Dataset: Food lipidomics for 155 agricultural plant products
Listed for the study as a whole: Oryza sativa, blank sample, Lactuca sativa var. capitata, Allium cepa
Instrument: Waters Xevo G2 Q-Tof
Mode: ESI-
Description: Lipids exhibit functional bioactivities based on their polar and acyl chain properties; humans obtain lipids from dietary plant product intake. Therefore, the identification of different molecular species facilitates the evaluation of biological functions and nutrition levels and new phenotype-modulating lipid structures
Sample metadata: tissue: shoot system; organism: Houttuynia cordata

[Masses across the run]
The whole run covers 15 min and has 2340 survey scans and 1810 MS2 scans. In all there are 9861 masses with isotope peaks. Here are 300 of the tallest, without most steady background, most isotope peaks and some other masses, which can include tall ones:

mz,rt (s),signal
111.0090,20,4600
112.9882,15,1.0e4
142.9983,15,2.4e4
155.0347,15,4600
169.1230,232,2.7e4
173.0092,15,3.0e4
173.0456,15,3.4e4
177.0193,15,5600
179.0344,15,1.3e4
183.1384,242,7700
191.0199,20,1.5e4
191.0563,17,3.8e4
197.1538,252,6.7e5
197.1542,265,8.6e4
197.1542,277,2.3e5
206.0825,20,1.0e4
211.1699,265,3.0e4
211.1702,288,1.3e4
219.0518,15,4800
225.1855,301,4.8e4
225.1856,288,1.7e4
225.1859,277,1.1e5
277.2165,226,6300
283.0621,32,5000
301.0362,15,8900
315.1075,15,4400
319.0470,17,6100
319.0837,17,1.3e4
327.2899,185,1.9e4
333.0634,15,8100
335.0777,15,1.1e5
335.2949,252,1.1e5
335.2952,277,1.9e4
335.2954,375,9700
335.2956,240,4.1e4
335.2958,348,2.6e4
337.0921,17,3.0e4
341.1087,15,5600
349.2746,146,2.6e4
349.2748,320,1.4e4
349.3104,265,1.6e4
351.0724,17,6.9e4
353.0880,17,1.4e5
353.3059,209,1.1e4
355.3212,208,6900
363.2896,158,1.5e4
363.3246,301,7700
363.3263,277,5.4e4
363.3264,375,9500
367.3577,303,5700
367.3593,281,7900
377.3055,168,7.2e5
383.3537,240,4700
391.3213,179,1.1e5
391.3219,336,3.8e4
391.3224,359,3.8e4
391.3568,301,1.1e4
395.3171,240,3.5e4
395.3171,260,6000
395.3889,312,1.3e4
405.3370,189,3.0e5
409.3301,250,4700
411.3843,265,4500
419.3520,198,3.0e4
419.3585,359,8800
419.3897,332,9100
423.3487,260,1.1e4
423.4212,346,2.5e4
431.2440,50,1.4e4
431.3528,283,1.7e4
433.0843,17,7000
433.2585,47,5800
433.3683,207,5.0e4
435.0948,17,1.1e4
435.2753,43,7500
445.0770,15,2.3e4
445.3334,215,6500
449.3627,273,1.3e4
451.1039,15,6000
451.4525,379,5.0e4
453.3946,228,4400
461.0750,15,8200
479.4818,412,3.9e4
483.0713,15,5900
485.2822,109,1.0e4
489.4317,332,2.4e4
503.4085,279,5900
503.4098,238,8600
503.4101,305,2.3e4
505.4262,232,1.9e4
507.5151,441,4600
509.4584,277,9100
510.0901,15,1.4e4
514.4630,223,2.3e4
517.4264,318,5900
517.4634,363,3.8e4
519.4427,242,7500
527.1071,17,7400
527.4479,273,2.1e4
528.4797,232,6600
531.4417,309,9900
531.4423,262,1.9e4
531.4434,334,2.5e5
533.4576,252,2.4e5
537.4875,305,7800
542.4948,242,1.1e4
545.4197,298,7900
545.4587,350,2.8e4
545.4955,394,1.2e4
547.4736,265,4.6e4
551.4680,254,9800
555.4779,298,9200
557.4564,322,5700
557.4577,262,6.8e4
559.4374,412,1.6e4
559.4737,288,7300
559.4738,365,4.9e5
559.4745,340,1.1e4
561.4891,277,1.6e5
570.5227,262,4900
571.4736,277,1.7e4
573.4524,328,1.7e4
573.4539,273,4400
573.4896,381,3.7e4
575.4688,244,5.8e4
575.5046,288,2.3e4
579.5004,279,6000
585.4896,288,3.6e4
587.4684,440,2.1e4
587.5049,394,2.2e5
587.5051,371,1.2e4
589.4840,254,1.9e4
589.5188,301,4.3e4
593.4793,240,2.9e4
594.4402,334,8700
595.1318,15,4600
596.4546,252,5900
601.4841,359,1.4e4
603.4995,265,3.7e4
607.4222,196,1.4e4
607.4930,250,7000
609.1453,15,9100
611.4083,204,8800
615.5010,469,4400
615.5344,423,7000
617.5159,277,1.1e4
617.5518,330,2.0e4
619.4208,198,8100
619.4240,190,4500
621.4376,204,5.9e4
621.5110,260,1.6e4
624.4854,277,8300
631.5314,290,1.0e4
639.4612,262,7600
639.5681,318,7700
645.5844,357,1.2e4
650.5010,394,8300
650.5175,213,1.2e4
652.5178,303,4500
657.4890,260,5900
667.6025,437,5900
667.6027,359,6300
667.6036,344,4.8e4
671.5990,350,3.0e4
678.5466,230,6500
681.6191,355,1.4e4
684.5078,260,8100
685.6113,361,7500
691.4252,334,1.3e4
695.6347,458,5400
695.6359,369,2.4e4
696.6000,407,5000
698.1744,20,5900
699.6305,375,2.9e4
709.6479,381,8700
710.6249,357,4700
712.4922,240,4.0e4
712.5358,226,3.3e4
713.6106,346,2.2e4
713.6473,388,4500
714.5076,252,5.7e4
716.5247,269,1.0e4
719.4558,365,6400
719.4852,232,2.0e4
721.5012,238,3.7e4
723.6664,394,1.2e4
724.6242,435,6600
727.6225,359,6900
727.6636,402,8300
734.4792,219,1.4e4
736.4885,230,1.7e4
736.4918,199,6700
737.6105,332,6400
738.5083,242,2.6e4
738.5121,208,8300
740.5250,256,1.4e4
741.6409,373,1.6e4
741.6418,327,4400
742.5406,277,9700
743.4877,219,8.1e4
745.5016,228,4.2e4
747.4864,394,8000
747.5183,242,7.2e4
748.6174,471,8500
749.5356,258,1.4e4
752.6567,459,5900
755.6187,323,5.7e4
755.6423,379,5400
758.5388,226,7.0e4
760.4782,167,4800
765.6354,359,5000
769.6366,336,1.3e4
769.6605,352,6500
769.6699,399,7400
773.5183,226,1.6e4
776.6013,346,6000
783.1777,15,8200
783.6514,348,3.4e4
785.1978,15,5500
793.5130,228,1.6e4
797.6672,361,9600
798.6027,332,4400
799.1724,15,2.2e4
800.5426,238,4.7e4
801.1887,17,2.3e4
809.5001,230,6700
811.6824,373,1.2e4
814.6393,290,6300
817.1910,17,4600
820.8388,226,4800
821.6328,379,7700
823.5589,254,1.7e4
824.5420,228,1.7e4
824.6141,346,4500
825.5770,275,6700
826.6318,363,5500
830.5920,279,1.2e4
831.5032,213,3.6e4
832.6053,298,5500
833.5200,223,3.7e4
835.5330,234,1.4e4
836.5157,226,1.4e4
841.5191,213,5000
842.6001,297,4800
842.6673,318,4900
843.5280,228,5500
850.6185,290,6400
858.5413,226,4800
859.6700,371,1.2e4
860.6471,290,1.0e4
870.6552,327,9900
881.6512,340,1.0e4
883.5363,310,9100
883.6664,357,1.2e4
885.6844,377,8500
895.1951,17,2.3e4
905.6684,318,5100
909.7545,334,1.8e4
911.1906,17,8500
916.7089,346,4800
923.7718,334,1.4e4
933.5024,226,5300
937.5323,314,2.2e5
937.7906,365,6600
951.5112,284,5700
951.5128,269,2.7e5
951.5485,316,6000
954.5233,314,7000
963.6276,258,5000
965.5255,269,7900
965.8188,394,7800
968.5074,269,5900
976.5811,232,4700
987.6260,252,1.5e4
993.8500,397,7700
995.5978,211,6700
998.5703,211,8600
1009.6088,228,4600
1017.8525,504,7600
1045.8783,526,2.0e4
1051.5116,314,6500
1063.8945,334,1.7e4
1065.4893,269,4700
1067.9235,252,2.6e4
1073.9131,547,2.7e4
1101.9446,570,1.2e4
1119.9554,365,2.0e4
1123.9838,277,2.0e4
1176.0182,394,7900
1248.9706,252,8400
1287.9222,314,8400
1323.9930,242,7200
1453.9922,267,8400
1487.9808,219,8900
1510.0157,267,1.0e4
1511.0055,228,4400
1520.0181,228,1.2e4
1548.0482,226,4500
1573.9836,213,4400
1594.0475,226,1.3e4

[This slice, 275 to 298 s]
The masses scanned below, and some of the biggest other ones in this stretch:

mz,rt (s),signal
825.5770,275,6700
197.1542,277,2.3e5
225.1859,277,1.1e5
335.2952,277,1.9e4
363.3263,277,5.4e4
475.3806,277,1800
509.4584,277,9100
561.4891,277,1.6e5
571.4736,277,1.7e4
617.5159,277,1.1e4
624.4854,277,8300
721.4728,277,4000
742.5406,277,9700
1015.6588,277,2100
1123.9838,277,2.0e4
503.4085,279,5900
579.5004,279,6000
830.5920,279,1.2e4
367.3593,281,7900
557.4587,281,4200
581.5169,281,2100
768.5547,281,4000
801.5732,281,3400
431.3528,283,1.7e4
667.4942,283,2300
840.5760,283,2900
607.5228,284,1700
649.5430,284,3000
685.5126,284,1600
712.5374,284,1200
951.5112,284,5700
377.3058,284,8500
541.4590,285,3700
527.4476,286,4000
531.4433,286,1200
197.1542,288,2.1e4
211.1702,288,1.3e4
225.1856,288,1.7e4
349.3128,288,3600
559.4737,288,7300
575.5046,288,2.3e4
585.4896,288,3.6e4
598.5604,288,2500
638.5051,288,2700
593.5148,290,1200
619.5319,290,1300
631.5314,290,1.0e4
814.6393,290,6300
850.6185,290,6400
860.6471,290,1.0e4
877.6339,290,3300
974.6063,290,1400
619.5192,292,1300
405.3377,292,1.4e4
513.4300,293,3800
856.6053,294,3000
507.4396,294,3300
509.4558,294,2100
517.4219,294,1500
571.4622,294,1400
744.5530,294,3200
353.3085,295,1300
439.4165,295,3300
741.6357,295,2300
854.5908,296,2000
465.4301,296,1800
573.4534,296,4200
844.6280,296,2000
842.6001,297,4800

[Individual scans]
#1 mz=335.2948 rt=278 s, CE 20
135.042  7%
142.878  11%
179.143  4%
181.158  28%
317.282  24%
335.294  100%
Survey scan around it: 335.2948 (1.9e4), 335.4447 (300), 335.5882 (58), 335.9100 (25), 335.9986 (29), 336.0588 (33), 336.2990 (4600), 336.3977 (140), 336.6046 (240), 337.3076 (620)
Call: Ion formula probably C22H39O2-. A better scan would help confirm this.

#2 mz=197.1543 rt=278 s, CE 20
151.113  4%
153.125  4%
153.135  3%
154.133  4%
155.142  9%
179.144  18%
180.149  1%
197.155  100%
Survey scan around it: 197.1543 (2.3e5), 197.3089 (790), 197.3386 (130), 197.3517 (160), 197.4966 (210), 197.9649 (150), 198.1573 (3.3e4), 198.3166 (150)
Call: The ion is C12H21O2-. A better scan would help confirm this. Estimated probability 0.98.
Peaks: 151.113 C10H15O- loss of C2H6O; 179.144 C12H19O- loss of H2O; 197.155 C12H21O2- (precursor)

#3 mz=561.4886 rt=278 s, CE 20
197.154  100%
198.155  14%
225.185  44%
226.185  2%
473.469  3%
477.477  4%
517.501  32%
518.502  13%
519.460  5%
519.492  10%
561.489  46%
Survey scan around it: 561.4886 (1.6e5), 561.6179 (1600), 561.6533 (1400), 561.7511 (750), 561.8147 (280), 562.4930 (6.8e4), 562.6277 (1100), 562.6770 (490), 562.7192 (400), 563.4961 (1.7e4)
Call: Ion formula probably C36H65O4-. A better scan would help confirm this. Estimated probability 0.79.
Peaks: 197.154 C12H21O2-; 225.185 C14H25O2-; 517.501 C35H65O2- loss of CO2; 561.489 C36H65O4- (precursor)

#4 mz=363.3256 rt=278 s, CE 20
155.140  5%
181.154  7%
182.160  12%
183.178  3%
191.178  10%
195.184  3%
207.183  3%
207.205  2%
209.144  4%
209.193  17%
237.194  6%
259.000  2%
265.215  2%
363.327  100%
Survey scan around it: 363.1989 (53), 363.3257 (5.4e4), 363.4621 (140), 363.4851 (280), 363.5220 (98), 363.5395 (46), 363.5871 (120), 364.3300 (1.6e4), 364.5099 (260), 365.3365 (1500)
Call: Ion formula probably C24H43O2-. A better scan would help confirm this.

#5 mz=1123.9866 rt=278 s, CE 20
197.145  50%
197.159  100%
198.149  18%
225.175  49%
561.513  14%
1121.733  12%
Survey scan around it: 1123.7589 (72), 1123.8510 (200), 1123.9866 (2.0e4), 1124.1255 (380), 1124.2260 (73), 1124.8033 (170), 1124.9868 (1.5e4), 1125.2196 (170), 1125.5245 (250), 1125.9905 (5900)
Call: Elutes with scan 3, and the two masses fit one molecule, C36H66O4, as [M-H]- there and [2M-H]- here. That would make the ion C72H131O8-.

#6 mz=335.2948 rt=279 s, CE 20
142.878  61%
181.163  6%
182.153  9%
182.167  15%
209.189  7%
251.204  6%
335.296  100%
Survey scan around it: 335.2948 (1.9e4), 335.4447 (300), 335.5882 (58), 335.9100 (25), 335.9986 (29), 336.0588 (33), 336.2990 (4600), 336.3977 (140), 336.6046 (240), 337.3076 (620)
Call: Ion formula probably C22H39O2-.

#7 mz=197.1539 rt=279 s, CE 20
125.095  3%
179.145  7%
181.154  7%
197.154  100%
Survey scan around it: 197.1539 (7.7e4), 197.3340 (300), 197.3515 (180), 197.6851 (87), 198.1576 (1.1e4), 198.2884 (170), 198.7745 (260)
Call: Comes out with scan 3, whose fragments include this mass, so it may be a piece broken off in the ion source. Going by this scan only: The ion is C12H21O2-. A better scan would help confirm this.

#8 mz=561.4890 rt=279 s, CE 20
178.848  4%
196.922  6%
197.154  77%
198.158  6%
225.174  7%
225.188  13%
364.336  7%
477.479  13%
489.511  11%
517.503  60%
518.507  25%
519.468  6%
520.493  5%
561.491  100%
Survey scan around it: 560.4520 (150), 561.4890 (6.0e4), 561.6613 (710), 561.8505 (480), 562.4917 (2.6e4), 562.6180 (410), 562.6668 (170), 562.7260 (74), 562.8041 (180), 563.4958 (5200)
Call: Ion formula probably C36H65O4-. A better scan would help confirm this.

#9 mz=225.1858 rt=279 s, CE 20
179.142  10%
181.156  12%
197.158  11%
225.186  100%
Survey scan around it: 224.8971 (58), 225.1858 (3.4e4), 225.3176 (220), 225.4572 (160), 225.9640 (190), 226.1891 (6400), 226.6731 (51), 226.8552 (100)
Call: Appears at about the same time as scan 3, whose fragments include this mass, so it may be a piece broken off in the ion source. Without that clue: The ion is C14H25O2-. A better scan would help confirm this.

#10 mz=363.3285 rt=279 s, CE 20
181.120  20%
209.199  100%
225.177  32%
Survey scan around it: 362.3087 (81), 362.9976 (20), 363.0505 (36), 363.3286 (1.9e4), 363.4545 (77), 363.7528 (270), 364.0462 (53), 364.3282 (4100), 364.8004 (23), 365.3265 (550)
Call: Ion formula probably C24H43O2-. A better scan would help confirm this.

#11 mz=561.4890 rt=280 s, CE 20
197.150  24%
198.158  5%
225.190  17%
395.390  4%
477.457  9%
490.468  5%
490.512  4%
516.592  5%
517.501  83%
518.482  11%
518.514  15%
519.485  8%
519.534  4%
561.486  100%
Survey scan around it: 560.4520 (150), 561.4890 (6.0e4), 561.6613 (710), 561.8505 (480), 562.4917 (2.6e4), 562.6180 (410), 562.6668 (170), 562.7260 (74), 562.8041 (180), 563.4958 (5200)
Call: Ion formula probably C36H65O4-. Estimated probability 0.81. Class: Fatty Acyls.
Peaks: 395.390 C26H51O2-; 517.501 C35H65O2- loss of CO2; 561.486 C36H65O4- (precursor)

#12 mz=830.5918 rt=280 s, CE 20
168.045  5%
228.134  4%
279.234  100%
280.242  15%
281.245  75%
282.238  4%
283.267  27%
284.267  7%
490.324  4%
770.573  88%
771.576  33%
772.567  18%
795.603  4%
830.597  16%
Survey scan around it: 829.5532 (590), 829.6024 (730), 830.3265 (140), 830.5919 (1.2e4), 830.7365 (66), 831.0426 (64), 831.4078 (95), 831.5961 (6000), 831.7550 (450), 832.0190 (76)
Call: Ion C45H85NO10P-, likely [M+HCOO]- of C44H84NO8P; structure open. Estimated probability 0.96. Class: Glycerophospholipids.
Peaks: 168.045 C11H6NO-; 279.234 C18H31O2-; 770.573 C43H81NO8P- loss of C2H4O2; 830.597 C45H85NO10P- (precursor)

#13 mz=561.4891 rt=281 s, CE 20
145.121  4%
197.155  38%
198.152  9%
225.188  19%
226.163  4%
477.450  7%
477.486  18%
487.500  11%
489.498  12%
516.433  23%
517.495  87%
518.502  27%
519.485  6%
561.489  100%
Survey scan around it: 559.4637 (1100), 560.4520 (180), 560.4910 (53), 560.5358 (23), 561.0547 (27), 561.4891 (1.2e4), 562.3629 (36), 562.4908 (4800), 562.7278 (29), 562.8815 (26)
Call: Ion formula probably C36H65O4-. Estimated probability 0.83. Class: Fatty Acyls.
Peaks: 197.155 C12H21O2-; 517.495 C35H65O2- loss of CO2; 561.489 C36H65O4- (precursor)

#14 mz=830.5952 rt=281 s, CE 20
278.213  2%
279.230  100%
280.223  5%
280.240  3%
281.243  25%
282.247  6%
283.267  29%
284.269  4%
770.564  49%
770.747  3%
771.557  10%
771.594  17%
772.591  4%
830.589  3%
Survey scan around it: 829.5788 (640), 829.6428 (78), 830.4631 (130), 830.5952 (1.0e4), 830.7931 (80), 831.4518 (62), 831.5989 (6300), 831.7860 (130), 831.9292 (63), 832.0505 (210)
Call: The ion is C45H85NO10P-. A better scan would help confirm this.

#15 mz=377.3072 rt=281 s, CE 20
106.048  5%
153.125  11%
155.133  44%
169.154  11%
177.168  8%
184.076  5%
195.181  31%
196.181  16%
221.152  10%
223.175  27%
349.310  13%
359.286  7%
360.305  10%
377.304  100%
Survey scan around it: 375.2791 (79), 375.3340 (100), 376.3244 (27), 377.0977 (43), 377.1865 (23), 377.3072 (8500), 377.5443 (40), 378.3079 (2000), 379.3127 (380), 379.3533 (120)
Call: Ion formula probably C24H41O3-. A better scan would help confirm this. Much of the strong signal is not assigned to this ion.

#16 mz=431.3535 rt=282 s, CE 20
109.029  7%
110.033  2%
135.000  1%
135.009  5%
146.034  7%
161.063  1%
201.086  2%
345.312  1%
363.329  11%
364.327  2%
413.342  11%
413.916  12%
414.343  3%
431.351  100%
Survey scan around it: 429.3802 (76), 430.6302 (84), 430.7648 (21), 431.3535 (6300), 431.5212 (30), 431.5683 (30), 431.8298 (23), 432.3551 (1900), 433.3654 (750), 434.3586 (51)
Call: Ion formula probably C28H47O3-.

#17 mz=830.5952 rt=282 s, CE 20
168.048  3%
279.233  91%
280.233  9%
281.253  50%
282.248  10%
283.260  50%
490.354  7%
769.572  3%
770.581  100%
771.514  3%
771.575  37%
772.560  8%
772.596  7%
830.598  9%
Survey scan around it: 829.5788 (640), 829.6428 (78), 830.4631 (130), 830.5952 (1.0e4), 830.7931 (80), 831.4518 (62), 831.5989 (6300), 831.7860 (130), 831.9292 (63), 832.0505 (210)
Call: The ion is C45H85NO10P-. A better scan would help confirm this.

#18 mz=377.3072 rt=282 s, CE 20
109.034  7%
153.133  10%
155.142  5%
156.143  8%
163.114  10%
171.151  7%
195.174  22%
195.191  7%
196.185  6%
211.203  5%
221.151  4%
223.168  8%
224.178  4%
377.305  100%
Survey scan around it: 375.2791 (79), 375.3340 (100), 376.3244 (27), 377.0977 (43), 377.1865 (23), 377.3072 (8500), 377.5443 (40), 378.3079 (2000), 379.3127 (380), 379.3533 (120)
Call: Ion formula probably C24H41O3-. A better scan would help confirm this.

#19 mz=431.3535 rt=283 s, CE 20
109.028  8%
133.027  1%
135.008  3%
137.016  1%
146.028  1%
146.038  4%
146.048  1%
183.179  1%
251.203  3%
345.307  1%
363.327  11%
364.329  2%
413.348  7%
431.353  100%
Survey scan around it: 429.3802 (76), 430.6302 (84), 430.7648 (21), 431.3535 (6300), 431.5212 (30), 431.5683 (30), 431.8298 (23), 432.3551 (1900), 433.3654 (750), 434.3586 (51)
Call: Ion formula probably C28H47O3-.

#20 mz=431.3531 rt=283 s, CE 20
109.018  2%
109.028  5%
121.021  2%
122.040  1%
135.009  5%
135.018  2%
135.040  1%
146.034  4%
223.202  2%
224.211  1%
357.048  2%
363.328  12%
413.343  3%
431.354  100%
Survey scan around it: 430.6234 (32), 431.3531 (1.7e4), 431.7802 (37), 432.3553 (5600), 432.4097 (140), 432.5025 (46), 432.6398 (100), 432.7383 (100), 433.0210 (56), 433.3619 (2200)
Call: Ion formula probably C28H47O3-.

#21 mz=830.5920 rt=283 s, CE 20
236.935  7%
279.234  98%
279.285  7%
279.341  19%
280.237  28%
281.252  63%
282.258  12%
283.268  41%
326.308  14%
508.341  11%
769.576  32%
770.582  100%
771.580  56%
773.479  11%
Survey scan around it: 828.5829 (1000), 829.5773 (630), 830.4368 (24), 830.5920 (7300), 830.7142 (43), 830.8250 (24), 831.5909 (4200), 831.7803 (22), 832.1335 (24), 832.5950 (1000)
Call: Ion C45H85NO10P-, likely [M+HCOO]- of C44H84NO8P; structure open. Estimated probability 0.95. Class: Glycerophospholipids.
Peaks: 279.234 C18H31O2-; 326.308 C20H40NO2-; 508.341 C25H51NO7P-; 769.576 C44H82O8P- loss of CH3NO2

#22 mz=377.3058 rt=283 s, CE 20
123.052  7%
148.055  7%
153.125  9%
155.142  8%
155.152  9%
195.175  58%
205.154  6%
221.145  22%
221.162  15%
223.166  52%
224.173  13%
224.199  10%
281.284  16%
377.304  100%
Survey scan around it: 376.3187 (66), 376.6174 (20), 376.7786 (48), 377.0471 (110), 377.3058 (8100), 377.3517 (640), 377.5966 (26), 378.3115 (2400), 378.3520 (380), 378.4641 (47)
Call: Ion formula probably C24H41O3-. A better scan would help confirm this.

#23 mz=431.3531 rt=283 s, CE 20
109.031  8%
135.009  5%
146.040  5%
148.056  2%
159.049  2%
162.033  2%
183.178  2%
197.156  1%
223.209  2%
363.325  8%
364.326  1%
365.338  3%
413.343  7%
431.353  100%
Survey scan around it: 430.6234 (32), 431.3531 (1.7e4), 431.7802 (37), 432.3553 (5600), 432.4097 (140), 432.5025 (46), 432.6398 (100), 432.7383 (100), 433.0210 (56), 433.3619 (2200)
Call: Ion formula probably C28H47O3-. A better scan would help confirm this.

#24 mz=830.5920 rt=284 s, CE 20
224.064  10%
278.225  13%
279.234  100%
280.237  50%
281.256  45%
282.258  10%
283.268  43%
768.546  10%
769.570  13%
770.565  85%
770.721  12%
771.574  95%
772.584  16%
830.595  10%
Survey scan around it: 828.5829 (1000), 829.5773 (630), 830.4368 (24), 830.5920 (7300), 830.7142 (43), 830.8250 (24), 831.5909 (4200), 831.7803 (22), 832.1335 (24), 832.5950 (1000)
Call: Ion C45H85NO10P-, likely [M+HCOO]- of C44H84NO8P; structure open. Estimated probability 0.95. Class: Glycerophospholipids.
Peaks: 279.234 C18H31O2-; 770.565 C43H81NO8P- loss of C2H4O2; 771.574 C43H82NO8P-•; 772.584 C43H83NO8P- loss of C2H2O2; 830.595 C45H85NO10P- (precursor)

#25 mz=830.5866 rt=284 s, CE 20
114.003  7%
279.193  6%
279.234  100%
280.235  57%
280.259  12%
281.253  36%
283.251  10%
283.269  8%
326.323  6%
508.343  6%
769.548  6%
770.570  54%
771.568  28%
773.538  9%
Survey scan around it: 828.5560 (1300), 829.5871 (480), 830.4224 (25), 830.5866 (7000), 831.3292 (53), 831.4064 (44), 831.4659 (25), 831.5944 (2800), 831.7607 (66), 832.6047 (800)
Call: Ion C45H85NO10P-, likely [M+HCOO]- of C44H84NO8P; structure open. Estimated probability 0.95. Class: Glycerophospholipids.
Peaks: 279.234 C18H31O2-; 508.343 C25H51NO7P-; 770.570 C43H81NO8P- loss of C2H4O2

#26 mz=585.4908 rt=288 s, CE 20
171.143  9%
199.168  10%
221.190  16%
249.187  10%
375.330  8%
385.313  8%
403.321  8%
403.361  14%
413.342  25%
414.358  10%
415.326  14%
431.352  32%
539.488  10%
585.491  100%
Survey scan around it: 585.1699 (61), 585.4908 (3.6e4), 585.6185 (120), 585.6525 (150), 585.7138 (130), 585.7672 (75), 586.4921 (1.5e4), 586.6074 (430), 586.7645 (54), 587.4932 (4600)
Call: Ion formula probably C38H65O4-. A better scan would help confirm this.

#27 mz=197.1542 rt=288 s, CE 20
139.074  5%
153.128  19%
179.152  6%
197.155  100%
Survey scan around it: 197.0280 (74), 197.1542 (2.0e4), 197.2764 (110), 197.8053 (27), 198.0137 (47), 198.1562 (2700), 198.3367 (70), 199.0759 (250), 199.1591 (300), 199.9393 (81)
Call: The ion is C12H21O2-. Estimated probability 0.99.
Peaks: 153.128 C10H17O- loss of C2H4O; 197.155 C12H21O2- (precursor)

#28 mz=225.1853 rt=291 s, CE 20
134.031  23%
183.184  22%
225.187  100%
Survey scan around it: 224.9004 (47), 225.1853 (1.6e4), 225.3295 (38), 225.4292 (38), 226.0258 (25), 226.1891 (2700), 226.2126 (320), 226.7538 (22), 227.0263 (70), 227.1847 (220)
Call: The ion is C14H25O2-. A better scan would help confirm this.

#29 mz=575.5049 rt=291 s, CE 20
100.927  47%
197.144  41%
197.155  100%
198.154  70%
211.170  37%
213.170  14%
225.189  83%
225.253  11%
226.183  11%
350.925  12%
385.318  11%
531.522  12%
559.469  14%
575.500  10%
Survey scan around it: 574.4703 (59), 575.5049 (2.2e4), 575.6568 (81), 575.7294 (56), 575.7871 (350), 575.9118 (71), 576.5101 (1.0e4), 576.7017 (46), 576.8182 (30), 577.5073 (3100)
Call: Ion formula probably C37H67O4-. Much of the strong signal is not assigned to this ion.

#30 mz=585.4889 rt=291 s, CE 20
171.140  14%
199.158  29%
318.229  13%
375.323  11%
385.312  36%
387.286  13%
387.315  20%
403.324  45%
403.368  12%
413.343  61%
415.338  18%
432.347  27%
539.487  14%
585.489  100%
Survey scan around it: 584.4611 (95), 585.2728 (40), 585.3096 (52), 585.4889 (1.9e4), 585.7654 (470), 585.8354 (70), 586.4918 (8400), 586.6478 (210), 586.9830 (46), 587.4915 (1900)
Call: Ion formula probably C38H65O4-. A better scan would help confirm this.

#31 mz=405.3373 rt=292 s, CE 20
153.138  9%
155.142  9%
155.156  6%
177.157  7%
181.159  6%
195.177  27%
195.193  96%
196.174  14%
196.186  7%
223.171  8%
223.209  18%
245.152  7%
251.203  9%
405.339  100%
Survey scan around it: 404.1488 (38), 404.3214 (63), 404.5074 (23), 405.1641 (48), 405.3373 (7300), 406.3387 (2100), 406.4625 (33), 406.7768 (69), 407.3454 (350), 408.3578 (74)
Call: Ion formula probably C26H45O3-.

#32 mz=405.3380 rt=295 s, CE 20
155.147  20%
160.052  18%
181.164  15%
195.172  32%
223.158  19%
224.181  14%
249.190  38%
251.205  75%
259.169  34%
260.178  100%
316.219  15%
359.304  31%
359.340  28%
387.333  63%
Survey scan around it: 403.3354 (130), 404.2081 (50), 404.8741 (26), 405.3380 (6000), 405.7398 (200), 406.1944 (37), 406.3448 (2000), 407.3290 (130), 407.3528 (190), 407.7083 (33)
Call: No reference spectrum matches. No confident formula.

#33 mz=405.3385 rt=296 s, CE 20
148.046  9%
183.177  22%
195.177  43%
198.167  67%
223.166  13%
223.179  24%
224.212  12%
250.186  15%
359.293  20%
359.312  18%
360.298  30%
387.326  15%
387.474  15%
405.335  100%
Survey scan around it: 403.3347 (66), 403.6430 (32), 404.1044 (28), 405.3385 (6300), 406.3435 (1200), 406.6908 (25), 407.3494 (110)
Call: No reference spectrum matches. No confident formula. Precursor loses H2O to 387.326.

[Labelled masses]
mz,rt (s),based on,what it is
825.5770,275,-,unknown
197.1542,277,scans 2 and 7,probably C12H21O2-
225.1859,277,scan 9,probably C14H25O2-
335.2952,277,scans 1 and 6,tentatively C22H39O2-
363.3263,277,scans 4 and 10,tentatively C24H43O2-
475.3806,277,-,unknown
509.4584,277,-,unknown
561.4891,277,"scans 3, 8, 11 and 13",tentatively C36H65O4-
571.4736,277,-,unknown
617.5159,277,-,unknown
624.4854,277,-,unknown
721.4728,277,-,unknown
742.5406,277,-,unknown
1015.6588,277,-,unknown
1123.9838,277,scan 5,tentatively C72H131O8- (the spectrum may be mixed)
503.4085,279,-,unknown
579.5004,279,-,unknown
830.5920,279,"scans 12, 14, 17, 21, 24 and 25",probably C44H84NO8P [M+HCOO]-
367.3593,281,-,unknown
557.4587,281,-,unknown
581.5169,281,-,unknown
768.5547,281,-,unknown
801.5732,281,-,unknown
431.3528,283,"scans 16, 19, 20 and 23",tentatively C28H47O3-
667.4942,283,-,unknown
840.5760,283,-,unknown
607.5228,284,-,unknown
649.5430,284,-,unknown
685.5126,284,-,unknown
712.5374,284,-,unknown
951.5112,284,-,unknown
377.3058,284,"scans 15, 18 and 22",tentatively C24H41O3- (the spectrum may be mixed)
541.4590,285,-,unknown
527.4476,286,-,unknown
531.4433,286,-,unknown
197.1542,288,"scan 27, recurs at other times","C12H21O2- (perhaps background, or a peak's tail)"
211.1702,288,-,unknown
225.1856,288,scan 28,probably C14H25O2-
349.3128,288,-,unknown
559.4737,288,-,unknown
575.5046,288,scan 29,tentatively C37H67O4- (the spectrum may be mixed)
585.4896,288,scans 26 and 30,tentatively C38H65O4-
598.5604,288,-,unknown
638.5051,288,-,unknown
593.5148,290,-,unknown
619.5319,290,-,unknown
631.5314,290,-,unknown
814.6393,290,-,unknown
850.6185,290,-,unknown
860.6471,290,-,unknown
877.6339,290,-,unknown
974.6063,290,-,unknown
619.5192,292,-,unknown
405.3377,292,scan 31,tentatively C26H45O3-
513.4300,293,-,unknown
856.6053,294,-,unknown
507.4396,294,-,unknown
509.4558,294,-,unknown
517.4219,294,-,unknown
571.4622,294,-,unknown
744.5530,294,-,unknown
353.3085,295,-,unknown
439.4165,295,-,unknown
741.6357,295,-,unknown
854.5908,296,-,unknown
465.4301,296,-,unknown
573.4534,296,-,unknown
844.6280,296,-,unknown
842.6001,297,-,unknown